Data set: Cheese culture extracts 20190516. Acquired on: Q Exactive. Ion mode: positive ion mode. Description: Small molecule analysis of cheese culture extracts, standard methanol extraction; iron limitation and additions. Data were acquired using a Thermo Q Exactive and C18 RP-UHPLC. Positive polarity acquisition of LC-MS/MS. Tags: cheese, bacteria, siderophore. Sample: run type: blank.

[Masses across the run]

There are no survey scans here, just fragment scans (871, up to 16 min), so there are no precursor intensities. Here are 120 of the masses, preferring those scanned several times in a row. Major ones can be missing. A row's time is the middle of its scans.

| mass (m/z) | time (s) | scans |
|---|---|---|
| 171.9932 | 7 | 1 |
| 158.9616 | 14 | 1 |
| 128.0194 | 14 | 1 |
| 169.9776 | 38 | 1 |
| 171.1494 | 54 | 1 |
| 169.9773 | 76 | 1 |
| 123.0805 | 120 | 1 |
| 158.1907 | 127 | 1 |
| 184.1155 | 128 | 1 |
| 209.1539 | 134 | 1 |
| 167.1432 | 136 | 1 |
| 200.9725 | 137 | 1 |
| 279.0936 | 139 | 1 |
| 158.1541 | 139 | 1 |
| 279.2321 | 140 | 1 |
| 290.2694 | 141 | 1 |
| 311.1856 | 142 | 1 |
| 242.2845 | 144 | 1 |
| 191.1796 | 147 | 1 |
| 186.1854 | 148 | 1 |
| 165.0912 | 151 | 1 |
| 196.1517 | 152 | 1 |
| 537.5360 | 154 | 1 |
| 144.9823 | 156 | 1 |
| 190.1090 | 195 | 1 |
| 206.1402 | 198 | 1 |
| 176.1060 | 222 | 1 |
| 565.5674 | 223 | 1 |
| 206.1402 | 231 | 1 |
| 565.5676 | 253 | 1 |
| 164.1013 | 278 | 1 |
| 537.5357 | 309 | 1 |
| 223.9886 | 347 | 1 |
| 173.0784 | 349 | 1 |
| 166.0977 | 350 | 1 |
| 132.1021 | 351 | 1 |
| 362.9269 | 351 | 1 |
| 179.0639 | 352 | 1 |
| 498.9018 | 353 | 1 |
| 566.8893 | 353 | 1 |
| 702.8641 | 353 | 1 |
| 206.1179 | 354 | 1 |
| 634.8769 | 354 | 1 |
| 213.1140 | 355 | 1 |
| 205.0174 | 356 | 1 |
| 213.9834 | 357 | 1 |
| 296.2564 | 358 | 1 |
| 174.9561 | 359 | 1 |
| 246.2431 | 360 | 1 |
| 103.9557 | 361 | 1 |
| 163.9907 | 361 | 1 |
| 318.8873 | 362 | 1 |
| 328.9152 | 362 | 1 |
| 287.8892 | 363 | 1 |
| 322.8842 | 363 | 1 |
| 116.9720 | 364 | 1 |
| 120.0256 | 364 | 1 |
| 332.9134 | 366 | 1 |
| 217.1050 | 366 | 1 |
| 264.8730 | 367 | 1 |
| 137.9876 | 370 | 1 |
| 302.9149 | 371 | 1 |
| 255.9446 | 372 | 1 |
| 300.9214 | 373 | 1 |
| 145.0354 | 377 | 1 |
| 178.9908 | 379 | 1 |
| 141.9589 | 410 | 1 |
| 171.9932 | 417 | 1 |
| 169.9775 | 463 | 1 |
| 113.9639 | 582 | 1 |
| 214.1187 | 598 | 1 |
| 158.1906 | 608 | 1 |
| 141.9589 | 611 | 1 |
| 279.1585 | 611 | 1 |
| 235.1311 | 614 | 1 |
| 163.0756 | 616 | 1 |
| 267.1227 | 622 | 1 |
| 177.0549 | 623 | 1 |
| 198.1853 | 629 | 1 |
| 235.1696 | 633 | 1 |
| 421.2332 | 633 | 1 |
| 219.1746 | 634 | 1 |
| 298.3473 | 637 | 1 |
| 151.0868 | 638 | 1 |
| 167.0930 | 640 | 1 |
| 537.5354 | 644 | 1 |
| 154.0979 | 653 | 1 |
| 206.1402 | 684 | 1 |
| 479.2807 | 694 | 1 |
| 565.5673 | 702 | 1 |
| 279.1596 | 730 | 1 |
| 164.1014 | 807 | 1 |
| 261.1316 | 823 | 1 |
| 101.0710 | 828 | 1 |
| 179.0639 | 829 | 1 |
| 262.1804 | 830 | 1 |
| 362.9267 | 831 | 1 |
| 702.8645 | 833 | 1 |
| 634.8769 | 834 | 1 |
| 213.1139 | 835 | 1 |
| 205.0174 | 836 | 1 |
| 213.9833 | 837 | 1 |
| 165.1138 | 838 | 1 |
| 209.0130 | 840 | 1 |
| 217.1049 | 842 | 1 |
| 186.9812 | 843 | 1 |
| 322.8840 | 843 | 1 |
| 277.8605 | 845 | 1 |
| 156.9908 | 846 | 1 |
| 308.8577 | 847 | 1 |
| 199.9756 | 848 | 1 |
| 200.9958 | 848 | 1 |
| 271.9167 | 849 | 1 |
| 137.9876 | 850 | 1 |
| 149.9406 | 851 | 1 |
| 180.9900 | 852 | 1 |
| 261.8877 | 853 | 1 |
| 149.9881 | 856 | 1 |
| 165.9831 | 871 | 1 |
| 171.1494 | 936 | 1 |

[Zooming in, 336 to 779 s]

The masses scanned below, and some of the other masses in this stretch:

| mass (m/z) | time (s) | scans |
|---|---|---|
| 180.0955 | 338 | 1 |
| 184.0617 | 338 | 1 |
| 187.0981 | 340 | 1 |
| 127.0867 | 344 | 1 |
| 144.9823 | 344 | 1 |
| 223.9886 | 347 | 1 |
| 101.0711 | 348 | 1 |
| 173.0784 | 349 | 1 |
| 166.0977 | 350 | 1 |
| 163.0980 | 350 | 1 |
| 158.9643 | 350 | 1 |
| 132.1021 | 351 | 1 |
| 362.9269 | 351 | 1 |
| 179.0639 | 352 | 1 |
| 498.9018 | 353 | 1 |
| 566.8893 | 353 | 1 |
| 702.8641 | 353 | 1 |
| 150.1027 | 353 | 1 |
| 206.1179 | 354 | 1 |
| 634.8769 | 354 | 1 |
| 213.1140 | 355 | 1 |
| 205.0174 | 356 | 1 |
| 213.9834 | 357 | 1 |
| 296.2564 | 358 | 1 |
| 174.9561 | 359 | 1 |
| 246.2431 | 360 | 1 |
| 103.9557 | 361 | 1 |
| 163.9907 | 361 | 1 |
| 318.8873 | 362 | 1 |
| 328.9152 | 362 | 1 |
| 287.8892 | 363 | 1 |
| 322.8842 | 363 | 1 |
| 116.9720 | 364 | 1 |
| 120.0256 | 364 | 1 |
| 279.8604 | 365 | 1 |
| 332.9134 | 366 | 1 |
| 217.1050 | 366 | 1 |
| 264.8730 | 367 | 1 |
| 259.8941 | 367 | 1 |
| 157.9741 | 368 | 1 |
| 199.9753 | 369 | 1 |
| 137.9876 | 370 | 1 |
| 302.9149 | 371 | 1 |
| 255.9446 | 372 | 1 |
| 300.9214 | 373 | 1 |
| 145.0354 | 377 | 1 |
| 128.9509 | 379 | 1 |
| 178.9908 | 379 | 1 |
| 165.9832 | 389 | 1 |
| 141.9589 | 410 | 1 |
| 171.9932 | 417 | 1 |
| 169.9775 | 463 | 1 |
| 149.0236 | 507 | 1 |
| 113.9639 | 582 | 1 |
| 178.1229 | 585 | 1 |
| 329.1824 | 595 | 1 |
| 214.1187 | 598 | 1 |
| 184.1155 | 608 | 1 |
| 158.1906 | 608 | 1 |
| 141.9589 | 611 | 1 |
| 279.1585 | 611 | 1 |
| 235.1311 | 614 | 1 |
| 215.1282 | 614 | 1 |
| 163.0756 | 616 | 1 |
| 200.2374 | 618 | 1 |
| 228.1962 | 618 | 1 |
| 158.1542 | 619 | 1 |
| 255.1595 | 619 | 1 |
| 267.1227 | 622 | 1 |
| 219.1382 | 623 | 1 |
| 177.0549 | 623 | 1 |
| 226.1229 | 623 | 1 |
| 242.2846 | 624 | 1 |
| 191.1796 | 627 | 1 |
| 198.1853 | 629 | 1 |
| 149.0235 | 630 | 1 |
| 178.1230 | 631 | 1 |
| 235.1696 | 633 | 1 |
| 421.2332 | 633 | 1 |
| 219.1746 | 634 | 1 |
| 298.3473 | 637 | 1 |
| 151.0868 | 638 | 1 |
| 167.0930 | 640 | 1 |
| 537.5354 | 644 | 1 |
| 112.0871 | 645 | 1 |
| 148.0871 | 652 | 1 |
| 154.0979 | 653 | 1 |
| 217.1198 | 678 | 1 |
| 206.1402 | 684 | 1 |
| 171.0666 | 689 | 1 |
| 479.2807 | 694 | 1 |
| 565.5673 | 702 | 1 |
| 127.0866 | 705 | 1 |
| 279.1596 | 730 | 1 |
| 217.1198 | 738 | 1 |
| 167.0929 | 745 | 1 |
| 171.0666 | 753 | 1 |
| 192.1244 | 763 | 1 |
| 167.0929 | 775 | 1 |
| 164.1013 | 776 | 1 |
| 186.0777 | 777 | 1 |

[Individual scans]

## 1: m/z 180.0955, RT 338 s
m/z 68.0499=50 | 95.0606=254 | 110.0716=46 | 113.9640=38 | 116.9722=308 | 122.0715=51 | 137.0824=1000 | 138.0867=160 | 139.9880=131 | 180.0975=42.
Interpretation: Likely formula C8H10N4O ([M+H]+, ion C8H11N4O+). The selected precursor is its M+1 isotope peak. (p = 0.73)

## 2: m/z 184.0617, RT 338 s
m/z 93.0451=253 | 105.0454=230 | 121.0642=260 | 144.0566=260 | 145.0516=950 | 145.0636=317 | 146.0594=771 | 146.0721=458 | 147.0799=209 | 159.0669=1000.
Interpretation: By mass alone: 105.0454 C6H5N2+, 93.0451 C5H5N2+.

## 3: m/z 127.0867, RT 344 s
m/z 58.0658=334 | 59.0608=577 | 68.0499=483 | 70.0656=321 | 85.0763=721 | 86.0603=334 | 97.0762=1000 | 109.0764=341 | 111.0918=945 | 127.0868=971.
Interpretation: Ion formula C6H11N2O+; adduct and structure open. (p = 1.00).
Peaks:
58.0658: C3H8N+ (C3H3NO lost)
59.0608: C2H7N2+ (C4H4O lost)
68.0499: C4H6N+ (C2H5NO lost)
70.0656: C4H8N+ (C2H3NO lost)
85.0763: C4H9N2+ (C2H2O lost)
86.0603: C4H8NO+ (C2H3N lost)
97.0762: C5H9N2+ (CH2O lost)
109.0764: C6H9N2+ (H2O lost)
127.0868: C6H11N2O+ precursor

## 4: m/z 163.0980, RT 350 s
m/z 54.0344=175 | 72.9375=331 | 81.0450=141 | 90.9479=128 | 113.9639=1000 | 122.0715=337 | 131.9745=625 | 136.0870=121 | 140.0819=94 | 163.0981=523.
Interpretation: Ion formula C8H11N4+; adduct and structure open. Much of the strong signal is not assigned to this ion.

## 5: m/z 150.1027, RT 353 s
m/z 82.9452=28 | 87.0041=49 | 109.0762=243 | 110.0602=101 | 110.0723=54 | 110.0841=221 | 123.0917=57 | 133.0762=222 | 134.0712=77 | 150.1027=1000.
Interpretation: Ion formula C8H12N3+; adduct and structure open. (p = 1.00).
Peaks:
109.0762: C6H9N2+ (C2H3N lost)
110.0723: C5H8N3+ (C3H4 lost)
123.0917: C7H11N2+ (HCN lost)
133.0762: C8H9N2+ (NH3 lost)
134.0712: C7H8N3+ (CH4 lost)
150.1027: C8H12N3+ precursor

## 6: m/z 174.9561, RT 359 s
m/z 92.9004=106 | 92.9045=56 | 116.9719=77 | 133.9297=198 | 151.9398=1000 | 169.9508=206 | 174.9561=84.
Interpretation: Likely inorganic or metal-containing ion. (p = 0.80)

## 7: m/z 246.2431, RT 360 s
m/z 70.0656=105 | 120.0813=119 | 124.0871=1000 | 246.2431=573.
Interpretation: Tentative composition C14H32NO2+.

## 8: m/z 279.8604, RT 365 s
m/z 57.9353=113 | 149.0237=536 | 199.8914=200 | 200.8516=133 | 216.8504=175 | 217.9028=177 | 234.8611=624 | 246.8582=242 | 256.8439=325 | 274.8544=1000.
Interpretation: Likely inorganic or metal-containing ion. (p = 0.80)

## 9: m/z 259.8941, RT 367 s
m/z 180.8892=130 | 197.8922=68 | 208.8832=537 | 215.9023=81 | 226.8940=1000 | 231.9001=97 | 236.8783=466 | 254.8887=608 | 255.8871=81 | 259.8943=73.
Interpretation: Likely inorganic or metal-containing ion. (p = 0.80)

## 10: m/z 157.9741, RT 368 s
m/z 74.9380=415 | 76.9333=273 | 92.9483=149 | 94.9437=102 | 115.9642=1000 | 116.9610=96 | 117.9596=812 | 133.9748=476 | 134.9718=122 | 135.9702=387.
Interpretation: Likely inorganic or metal-containing ion. (p = 0.80)

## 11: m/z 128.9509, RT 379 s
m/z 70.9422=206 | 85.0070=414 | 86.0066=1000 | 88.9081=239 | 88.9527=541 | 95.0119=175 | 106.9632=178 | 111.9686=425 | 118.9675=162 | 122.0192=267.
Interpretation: Likely inorganic or metal-containing ion. A better scan would help confirm this. (p = 0.78)

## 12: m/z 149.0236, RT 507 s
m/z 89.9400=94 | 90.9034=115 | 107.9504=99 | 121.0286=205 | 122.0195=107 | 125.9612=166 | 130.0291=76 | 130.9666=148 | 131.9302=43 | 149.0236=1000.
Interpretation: Tentative composition C8H5O3+.

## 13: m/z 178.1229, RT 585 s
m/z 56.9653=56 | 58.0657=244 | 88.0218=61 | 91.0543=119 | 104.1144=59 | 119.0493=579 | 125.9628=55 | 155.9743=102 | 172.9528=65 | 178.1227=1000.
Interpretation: Ion formula C11H16NO+; adduct and structure open. (p = 1.00).
Candidates for C11H16NO [M]+, with the chance of each:
(3-formylphenyl)methyl-trimethylazanium, C[N+](C)(C)Cc1cccc(C=O)c1 0.25
(2-formylphenyl)methyl-trimethylazanium, C[N+](C)(C)Cc1ccccc1C=O 0.25
trimethyl(phenacyl)azanium, C[N+](C)(C)CC(=O)c1ccccc1 0.16
(4-formylphenyl)methyl-trimethylazanium, C[N+](C)(C)Cc1ccc(C=O)cc1 0.04
something else 0.30
Peaks:
58.0657: C3H8N+ (C8H8O lost)
91.0543: C7H7+ (C4H9NO lost)
119.0493: C8H7O+ (C3H9N lost)
178.1227: C11H16NO+ precursor

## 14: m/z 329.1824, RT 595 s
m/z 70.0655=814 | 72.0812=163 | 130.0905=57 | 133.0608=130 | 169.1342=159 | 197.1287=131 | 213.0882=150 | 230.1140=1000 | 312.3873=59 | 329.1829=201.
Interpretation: [M+H]+ of C14H24N4O5; a weak lead is Val-Pro-Asn, CC(C)C(N)C(=O)N1CCCC1C(=O)NC(CC(N)=O)C(=O)O or something close to it. (p = 0.52).
Candidates for C14H24N4O5 [M+H]+, with the chance of each:
Val-Pro-Asn, CC(C)C(N)C(=O)N1CCCC1C(=O)NC(CC(N)=O)C(=O)O 0.36
something else 0.64
Peaks:
70.0655: C4H8N+
72.0812: C4H10N+
133.0608: C4H9N2O3+ (C10H16N2O2 lost)
169.1342: C9H17N2O+ (C5H8N2O4 lost)
197.1287: C10H17N2O2+ (C4H8N2O3 lost)
213.0882: C9H13N2O4+ (C5H12N2O lost)
230.1140: C9H16N3O4+ (C5H9NO lost)
329.1829: C14H25N4O5+ precursor

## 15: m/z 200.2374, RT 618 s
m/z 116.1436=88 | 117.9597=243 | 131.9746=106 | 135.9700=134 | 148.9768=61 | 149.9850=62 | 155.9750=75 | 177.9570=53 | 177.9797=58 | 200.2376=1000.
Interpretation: Ion formula C13H30N+; adduct and structure open.

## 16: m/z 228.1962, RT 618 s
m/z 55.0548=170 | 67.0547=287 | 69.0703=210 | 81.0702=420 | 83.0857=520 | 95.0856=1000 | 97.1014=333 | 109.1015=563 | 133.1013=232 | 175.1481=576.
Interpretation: Ion formula C13H26NO2+; adduct and structure open. (p = 1.00). Class: Fatty Acyls.
Peaks:
55.0548: C4H7+ (C9H19NO2 lost)
67.0547: C5H7+ (C8H19NO2 lost)
69.0703: C5H9+ (C8H17NO2 lost)
81.0702: C6H9+ (C7H17NO2 lost)
83.0857: C6H11+ (C7H15NO2 lost)
95.0856: C7H11+ (C6H15NO2 lost)
97.1014: C7H13+ (C6H13NO2 lost)
109.1015: C8H13+ (C5H13NO2 lost)
133.1013: C10H13+
175.1481: C13H19+ (2 H2O + NH3 lost)

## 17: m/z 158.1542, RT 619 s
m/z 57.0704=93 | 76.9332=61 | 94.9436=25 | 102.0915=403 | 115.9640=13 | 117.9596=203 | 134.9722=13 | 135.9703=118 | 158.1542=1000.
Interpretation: Likely formula C9H19NO ([M+H]+, ion C9H20NO+). (p = 0.91).
Peaks:
57.0704: C4H9+ (C5H11NO lost)
102.0915: C5H12NO+ (C4H8 lost)
158.1542: C9H20NO+ precursor

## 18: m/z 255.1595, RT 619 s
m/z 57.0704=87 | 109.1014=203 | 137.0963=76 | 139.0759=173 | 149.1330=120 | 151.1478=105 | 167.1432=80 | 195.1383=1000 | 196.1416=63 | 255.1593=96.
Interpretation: Likely formula C14H22O4 ([M+H]+, ion C14H23O4+). (p = 0.90).
Peaks:
57.0704: C4H9+ (C10H14O4 lost)
109.1014: C8H13+ (C6H10O4 lost)
137.0963: C9H13O+ (C5H10O3 lost)
139.0759: C8H11O2+ (C6H12O2 lost)
149.1330: C11H17+ (C3H6O4 lost)
151.1478: C11H19+ (C3H4O4 lost)
167.1432: C11H19O+ (C3H4O3 lost)
195.1383: C12H19O2+ (C2H4O2 lost)
255.1593: C14H23O4+ precursor

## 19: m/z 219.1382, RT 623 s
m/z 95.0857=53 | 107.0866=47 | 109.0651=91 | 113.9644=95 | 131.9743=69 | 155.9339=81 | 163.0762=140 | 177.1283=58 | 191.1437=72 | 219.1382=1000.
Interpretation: Ion formula C14H19O2+; adduct and structure open. (p = 0.94).
Peaks:
95.0857: C7H11+ (C7H8O2 lost)
107.0866: C8H11+ (C6H8O2 lost)
109.0651: C7H9O+ (C7H10O lost)
163.0762: C10H11O2+ (C4H8 lost)
177.1283: C12H17O+ (C2H2O lost)
191.1437: C13H19O+ (CO lost)
219.1382: C14H19O2+ precursor

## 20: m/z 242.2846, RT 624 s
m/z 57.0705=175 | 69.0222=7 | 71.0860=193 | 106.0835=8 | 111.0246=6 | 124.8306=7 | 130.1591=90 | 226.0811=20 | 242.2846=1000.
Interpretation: Ion formula C16H36N+; adduct and structure open. (p = 1.00). Class: Organonitrogen compounds.
Peaks:
57.0705: C4H9+ (C12H27N lost)
71.0860: C5H11+ (C11H25N lost)
130.1591: C8H20N+ (C8H16 lost)
242.2846: C16H36N+ precursor

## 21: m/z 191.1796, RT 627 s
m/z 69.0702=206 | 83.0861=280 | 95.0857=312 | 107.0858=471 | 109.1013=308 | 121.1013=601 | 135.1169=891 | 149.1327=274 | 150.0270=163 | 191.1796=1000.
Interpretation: Ion formula C14H23+; adduct and structure open. (p = 1.00).
Peaks:
69.0702: C5H9+ (C9H14 lost)
83.0861: C6H11+ (C8H12 lost)
95.0857: C7H11+ (C7H12 lost)
107.0858: C8H11+ (C6H12 lost)
109.1013: C8H13+ (C6H10 lost)
121.1013: C9H13+ (C5H10 lost)
135.1169: C10H15+ (C4H8 lost)
149.1327: C11H17+ (C3H6 lost)
191.1796: C14H23+ precursor

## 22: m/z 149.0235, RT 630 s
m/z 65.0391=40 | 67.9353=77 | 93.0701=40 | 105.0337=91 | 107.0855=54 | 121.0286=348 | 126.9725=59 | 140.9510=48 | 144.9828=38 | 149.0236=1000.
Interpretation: Ion formula C8H5O3+; adduct and structure open. (p = 1.00).
Peaks:
65.0391: C5H5+ (C3O3 lost)
105.0337: C7H5O+ (CO2 lost)
121.0286: C7H5O2+ (CO lost)
149.0236: C8H5O3+ precursor

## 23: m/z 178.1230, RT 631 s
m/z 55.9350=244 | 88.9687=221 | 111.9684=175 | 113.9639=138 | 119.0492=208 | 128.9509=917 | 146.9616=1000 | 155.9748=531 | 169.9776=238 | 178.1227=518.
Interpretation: Tentative composition C11H16NO+. Much of the strong signal is not assigned to this ion.

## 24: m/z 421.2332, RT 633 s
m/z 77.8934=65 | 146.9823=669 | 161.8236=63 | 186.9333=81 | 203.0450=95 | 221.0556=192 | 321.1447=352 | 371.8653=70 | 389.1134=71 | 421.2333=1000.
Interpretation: Likely formula C18H39O7P ([M+Na]+, ion C18H39NaO7P+). (p = 0.97).
Peaks:
146.9823: C2H5NaO4P+
203.0450: C6H13NaO4P+
221.0556: C6H15NaO5P+
321.1447: C12H27NaO6P+ (C6H12O lost)
421.2333: C18H39NaO7P+ precursor

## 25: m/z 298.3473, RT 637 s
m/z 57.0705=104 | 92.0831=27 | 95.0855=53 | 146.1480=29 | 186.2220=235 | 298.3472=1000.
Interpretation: Ion formula C20H44N+; adduct and structure open. (p = 1.00).
Peaks:
57.0705: C4H9+
186.2220: C12H28N+ (C8H16 lost)
298.3472: C20H44N+ precursor

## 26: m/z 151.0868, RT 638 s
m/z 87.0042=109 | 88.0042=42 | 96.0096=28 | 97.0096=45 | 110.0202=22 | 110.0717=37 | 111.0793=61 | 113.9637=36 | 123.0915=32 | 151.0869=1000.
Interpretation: Tentative composition C8H11N2O+.

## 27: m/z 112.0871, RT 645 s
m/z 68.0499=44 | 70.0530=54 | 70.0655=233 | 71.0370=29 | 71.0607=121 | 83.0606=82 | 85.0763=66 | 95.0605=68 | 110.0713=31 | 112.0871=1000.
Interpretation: Ion formula C5H10N3+; adduct and structure open. (p = 1.00).
Peaks:
68.0499: C4H6N+ (CH4N2 lost)
70.0655: C4H8N+ (CH2N2 lost)
71.0607: C3H7N2+ (C2H3N lost)
83.0606: C4H7N2+ (CH3N lost)
85.0763: C4H9N2+ (HCN lost)
95.0605: C5H7N2+ (NH3 lost)
112.0871: C5H10N3+ precursor

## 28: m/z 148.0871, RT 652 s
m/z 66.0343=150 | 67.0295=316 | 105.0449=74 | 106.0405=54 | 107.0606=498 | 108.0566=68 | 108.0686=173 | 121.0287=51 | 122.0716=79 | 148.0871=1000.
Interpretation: Ion formula C8H10N3+; adduct and structure open. (p = 0.93).
Peaks:
66.0343: C4H4N+ (C4H6N2 lost)
67.0295: C3H3N2+ (C5H7N lost)
105.0449: C6H5N2+ (C2H5N lost)
106.0405: C5H4N3+ (C3H6 lost)
107.0606: C6H7N2+ (C2H3N lost)
108.0566: C5H6N3+ (C3H4 lost)
108.0686: C6H8N2+•
122.0716: C6H8N3+ (C2H2 lost)
148.0871: C8H10N3+ precursor

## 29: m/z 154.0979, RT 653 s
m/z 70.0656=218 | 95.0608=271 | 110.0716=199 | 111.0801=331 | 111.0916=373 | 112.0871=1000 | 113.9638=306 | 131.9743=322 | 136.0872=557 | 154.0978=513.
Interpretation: Tentatively N-Acetylhistamine, CC(=O)NCCc1c[nH]cn1 (C7H11N3O, [M+H]+). (p = 0.56).
Candidates for C7H11N3O [M+H]+, with the chance of each:
N-Acetylhistamine, CC(=O)NCCc1c[nH]cn1 0.56
something else 0.44
Peaks:
70.0656: C4H8N+ (C3H4N2O lost)
95.0608: C5H7N2+ (C2H5NO lost)
110.0716: C5H8N3+ (C2H4O lost)
111.0916: C6H11N2+ (HNCO lost)
112.0871: C5H10N3+ (C2H2O lost)
136.0872: C7H10N3+ (H2O lost)
154.0978: C7H12N3O+ precursor

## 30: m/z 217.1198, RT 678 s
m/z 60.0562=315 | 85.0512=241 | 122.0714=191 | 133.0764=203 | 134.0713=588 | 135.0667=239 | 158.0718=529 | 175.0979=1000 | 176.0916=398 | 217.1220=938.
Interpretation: Formula candidates: C10H13N6+ 0.69. If C10H13N6+: assigned product ions: 175.0979 C9H11N4+, 158.0718 C9H8N3+, 135.0667 C6H7N4+, 134.0713 C7H8N3+, 133.0764 C8H9N2+, 122.0714 C6H8N3+.

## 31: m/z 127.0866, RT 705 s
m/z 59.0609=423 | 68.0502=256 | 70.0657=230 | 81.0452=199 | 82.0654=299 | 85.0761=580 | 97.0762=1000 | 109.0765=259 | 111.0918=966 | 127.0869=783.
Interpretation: Ion formula C6H11N2O+; adduct and structure open. (p = 1.00).
Peaks:
59.0609: C2H7N2+ (C4H4O lost)
68.0502: C4H6N+ (C2H5NO lost)
70.0657: C4H8N+ (C2H3NO lost)
81.0452: C4H5N2+ (C2H6O lost)
82.0654: C5H8N+ (CH3NO lost)
85.0761: C4H9N2+ (C2H2O lost)
97.0762: C5H9N2+ (CH2O lost)
109.0765: C6H9N2+ (H2O lost)
127.0869: C6H11N2O+ precursor

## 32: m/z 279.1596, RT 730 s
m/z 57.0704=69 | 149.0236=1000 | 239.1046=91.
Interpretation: Likely formula C16H22O4 ([M+H]+, ion C16H23O4+). (p = 0.76). Class: Benzene and substituted derivatives.
Candidates for C16H22O4 [M+H]+, with the chance of each:
Dibutyl phthalate, CCCCOC(=O)c1ccccc1C(=O)OCCCC 0.26
Diisobutyl phthalate, CC(C)COC(=O)c1ccccc1C(=O)OCC(C)C 0.09
Octyl hydrogen phthalate, CCCCCCCCOC(=O)c1ccccc1C(=O)O 0.07
something else 0.58
Peaks:
57.0704: C4H9+
149.0236: C8H5O3+ (C8H18O lost)

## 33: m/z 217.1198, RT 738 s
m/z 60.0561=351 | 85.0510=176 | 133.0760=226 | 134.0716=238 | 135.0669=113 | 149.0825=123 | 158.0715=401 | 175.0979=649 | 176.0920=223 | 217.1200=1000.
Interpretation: Tentative composition C10H13N6+. (p = 0.81).
Peaks:
133.0760: C8H9N2+ (C2H4N4 lost)
134.0716: C7H8N3+ (C3H5N3 lost)
135.0669: C6H7N4+ (C4H6N2 lost)
149.0825: C7H9N4+ (C3H4N2 lost)
158.0715: C9H8N3+ (CH5N3 lost)
175.0979: C9H11N4+ (CH2N2 lost)
217.1200: C10H13N6+ precursor

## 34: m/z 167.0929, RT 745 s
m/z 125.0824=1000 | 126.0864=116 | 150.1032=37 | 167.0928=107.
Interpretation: Likely formula C7H10N4O ([M+H]+, ion C7H11N4O+). (p = 0.94).
Candidates for C7H10N4O [M+H]+, with the chance of each:
CC(=O)Nc1nc(C)nc(C)n1 (in silico) 0.06
CC(=O)Nc1nnc(C)c(C)n1 (in silico) 0.05
N-[6-(methylamino)pyrimidin-4-yl]acetamide, CNc1cc(NC(C)=O)ncn1 0.04
something else 0.85
Peaks:
125.0824: C5H9N4+ (C2H2O lost)
167.0928: C7H11N4O+ precursor

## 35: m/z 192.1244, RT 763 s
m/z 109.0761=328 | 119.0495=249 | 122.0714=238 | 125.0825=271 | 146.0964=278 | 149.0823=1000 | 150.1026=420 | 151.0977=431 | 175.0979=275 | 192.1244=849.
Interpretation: Tentative composition C9H14N5+. (p = 0.88).
Peaks:
109.0761: C6H9N2+ (C3H5N3 lost)
122.0714: C6H8N3+ (C3H6N2 lost)
125.0825: C5H9N4+ (C4H5N lost)
149.0823: C7H9N4+ (C2H5N lost)
150.1026: C8H12N3+ (CH2N2 lost)
151.0977: C7H11N4+ (C2H3N lost)
175.0979: C9H11N4+ (NH3 lost)
192.1244: C9H14N5+ precursor

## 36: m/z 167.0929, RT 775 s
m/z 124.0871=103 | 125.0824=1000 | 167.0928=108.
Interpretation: Likely formula C7H10N4O ([M+H]+, ion C7H11N4O+). (p = 0.94). Class: Organonitrogen compounds.
Candidates for C7H10N4O [M+H]+, with the chance of each:
CC(=O)Nc1nc(C)nc(C)n1 (in silico) 0.06
CC(=O)Nc1nnc(C)c(C)n1 (in silico) 0.05
N-[6-(methylamino)pyrimidin-4-yl]acetamide, CNc1cc(NC(C)=O)ncn1 0.04
something else 0.85
Peaks:
124.0871: C6H10N3+ (HNCO lost)
125.0824: C5H9N4+ (C2H2O lost)
167.0928: C7H11N4O+ precursor

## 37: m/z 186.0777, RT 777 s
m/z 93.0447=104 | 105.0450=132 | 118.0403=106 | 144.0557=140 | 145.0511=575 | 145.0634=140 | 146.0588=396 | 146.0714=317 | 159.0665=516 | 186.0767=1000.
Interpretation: Ion formula C9H8N5+; adduct and structure open. (p = 0.96).
Peaks:
93.0447: C5H5N2+ (C4H3N3 lost)
105.0450: C6H5N2+ (C3H3N3 lost)
118.0403: C6H4N3+ (C3H4N2 lost)
144.0557: C8H6N3+ (CH2N2 lost)
145.0511: C7H5N4+ (C2H3N lost)
145.0634: C8H7N3+•
146.0588: C7H6N4+•
146.0714: C8H8N3+ (CN2 lost)
159.0665: C8H7N4+ (HCN lost)
186.0767: C9H8N5+ precursor

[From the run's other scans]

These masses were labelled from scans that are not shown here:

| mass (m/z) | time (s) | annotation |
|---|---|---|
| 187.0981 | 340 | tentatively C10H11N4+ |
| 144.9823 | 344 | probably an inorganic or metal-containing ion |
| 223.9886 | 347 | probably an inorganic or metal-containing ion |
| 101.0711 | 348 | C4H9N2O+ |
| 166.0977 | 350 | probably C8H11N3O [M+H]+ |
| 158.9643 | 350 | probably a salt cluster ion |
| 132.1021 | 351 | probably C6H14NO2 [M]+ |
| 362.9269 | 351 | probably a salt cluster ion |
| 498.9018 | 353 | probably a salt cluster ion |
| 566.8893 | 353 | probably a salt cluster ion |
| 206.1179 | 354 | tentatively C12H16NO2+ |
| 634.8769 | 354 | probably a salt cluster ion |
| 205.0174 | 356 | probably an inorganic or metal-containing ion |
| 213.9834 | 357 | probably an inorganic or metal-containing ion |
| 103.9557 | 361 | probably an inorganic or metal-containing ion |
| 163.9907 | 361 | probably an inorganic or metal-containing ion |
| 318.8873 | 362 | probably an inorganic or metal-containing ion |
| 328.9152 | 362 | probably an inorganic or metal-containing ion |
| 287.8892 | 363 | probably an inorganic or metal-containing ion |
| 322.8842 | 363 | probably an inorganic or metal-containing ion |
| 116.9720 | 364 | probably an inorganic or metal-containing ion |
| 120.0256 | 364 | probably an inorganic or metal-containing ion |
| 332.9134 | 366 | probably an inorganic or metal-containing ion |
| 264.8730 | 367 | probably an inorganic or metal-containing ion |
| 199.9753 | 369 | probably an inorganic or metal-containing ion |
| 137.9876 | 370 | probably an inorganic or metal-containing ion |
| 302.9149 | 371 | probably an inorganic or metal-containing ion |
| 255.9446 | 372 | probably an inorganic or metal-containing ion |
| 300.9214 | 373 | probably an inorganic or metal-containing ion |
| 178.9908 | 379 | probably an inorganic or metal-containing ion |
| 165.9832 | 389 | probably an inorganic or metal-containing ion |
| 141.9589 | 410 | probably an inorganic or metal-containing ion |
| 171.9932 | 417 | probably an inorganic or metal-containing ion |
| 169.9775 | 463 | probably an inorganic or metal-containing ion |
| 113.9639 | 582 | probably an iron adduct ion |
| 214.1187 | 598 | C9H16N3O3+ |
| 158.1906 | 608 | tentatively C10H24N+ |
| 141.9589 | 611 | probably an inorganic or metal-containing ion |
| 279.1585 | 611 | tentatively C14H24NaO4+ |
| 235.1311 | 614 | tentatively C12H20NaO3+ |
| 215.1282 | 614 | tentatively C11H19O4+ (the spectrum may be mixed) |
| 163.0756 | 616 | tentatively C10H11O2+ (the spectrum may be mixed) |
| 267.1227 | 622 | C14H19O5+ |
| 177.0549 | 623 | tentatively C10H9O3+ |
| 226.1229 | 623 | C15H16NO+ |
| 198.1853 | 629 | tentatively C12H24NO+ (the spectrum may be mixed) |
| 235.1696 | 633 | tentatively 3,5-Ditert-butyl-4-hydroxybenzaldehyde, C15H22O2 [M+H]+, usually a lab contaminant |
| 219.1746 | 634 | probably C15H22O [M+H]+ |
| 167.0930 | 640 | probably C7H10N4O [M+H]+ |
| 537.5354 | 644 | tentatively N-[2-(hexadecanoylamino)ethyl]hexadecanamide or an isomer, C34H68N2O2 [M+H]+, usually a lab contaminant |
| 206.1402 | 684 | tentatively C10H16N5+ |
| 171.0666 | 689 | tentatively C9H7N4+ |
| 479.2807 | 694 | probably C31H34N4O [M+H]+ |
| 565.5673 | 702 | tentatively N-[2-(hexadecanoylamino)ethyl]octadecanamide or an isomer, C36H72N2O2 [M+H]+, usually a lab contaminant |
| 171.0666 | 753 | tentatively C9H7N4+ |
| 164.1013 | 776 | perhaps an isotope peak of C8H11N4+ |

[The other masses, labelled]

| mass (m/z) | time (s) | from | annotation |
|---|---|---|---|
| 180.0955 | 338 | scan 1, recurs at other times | perhaps an isotope peak of C8H11N4O+ (perhaps background, or a peak's tail) |
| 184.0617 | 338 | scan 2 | unlabelled |
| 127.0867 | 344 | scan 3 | C6H11N2O+ |
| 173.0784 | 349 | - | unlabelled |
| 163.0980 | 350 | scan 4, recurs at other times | probably C8H11N4+ (the spectrum may be mixed) (perhaps background, or a peak's tail) |
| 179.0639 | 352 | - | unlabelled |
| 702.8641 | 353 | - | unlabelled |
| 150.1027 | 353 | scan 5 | C8H12N3+ |
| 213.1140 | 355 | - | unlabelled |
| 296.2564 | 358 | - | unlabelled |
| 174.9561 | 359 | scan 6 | probably an inorganic or metal-containing ion |
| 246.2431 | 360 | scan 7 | tentatively C14H32NO2+ |
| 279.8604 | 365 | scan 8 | probably an inorganic or metal-containing ion |
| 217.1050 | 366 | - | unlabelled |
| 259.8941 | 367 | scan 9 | probably an inorganic or metal-containing ion |
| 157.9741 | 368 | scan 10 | probably an inorganic or metal-containing ion |
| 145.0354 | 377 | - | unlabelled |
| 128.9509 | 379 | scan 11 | probably an inorganic or metal-containing ion |
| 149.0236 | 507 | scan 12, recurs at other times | tentatively C8H5O3+ (perhaps background, or a peak's tail) |
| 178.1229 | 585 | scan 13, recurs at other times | C11H16NO+ (perhaps background, or a peak's tail) |
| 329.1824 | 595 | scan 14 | tentatively Val-Pro-Asn or an isomer, C14H24N4O5 [M+H]+ |
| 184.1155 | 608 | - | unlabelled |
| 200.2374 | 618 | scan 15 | probably C13H30N+ |
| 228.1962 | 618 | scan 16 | C13H26NO2+ |
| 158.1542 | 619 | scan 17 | probably C9H19NO [M+H]+ |
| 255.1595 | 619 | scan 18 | probably C14H22O4 [M+H]+ |
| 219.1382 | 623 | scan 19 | C14H19O2+ |
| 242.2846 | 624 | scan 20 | C16H36N+ |
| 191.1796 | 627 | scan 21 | C14H23+ |
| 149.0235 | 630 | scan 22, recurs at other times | C8H5O3+ (perhaps background, or a peak's tail) |
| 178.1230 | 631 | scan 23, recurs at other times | tentatively C11H16NO+ (the spectrum may be mixed) (perhaps background, or a peak's tail) |
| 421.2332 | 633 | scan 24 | probably C18H39O7P [M+Na]+ |
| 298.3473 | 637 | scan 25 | C20H44N+ |
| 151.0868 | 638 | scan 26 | tentatively C8H11N2O+ |
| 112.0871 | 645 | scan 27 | C5H10N3+ |
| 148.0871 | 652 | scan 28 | C8H10N3+ |
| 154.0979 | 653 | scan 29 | tentatively N-Acetylhistamine, C7H11N3O [M+H]+ |
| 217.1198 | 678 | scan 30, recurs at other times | unlabelled (perhaps background, or a peak's tail) |
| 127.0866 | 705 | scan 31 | C6H11N2O+ |
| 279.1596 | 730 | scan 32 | probably C16H22O4 [M+H]+ |
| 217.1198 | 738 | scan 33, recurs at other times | tentatively C10H13N6+ (perhaps background, or a peak's tail) |
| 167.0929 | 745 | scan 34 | probably C7H10N4O [M+H]+ |
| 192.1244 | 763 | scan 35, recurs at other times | tentatively C9H14N5+ (perhaps background, or a peak's tail) |
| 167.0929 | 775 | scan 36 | probably C7H10N4O [M+H]+ |
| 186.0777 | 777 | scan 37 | C9H8N5+ |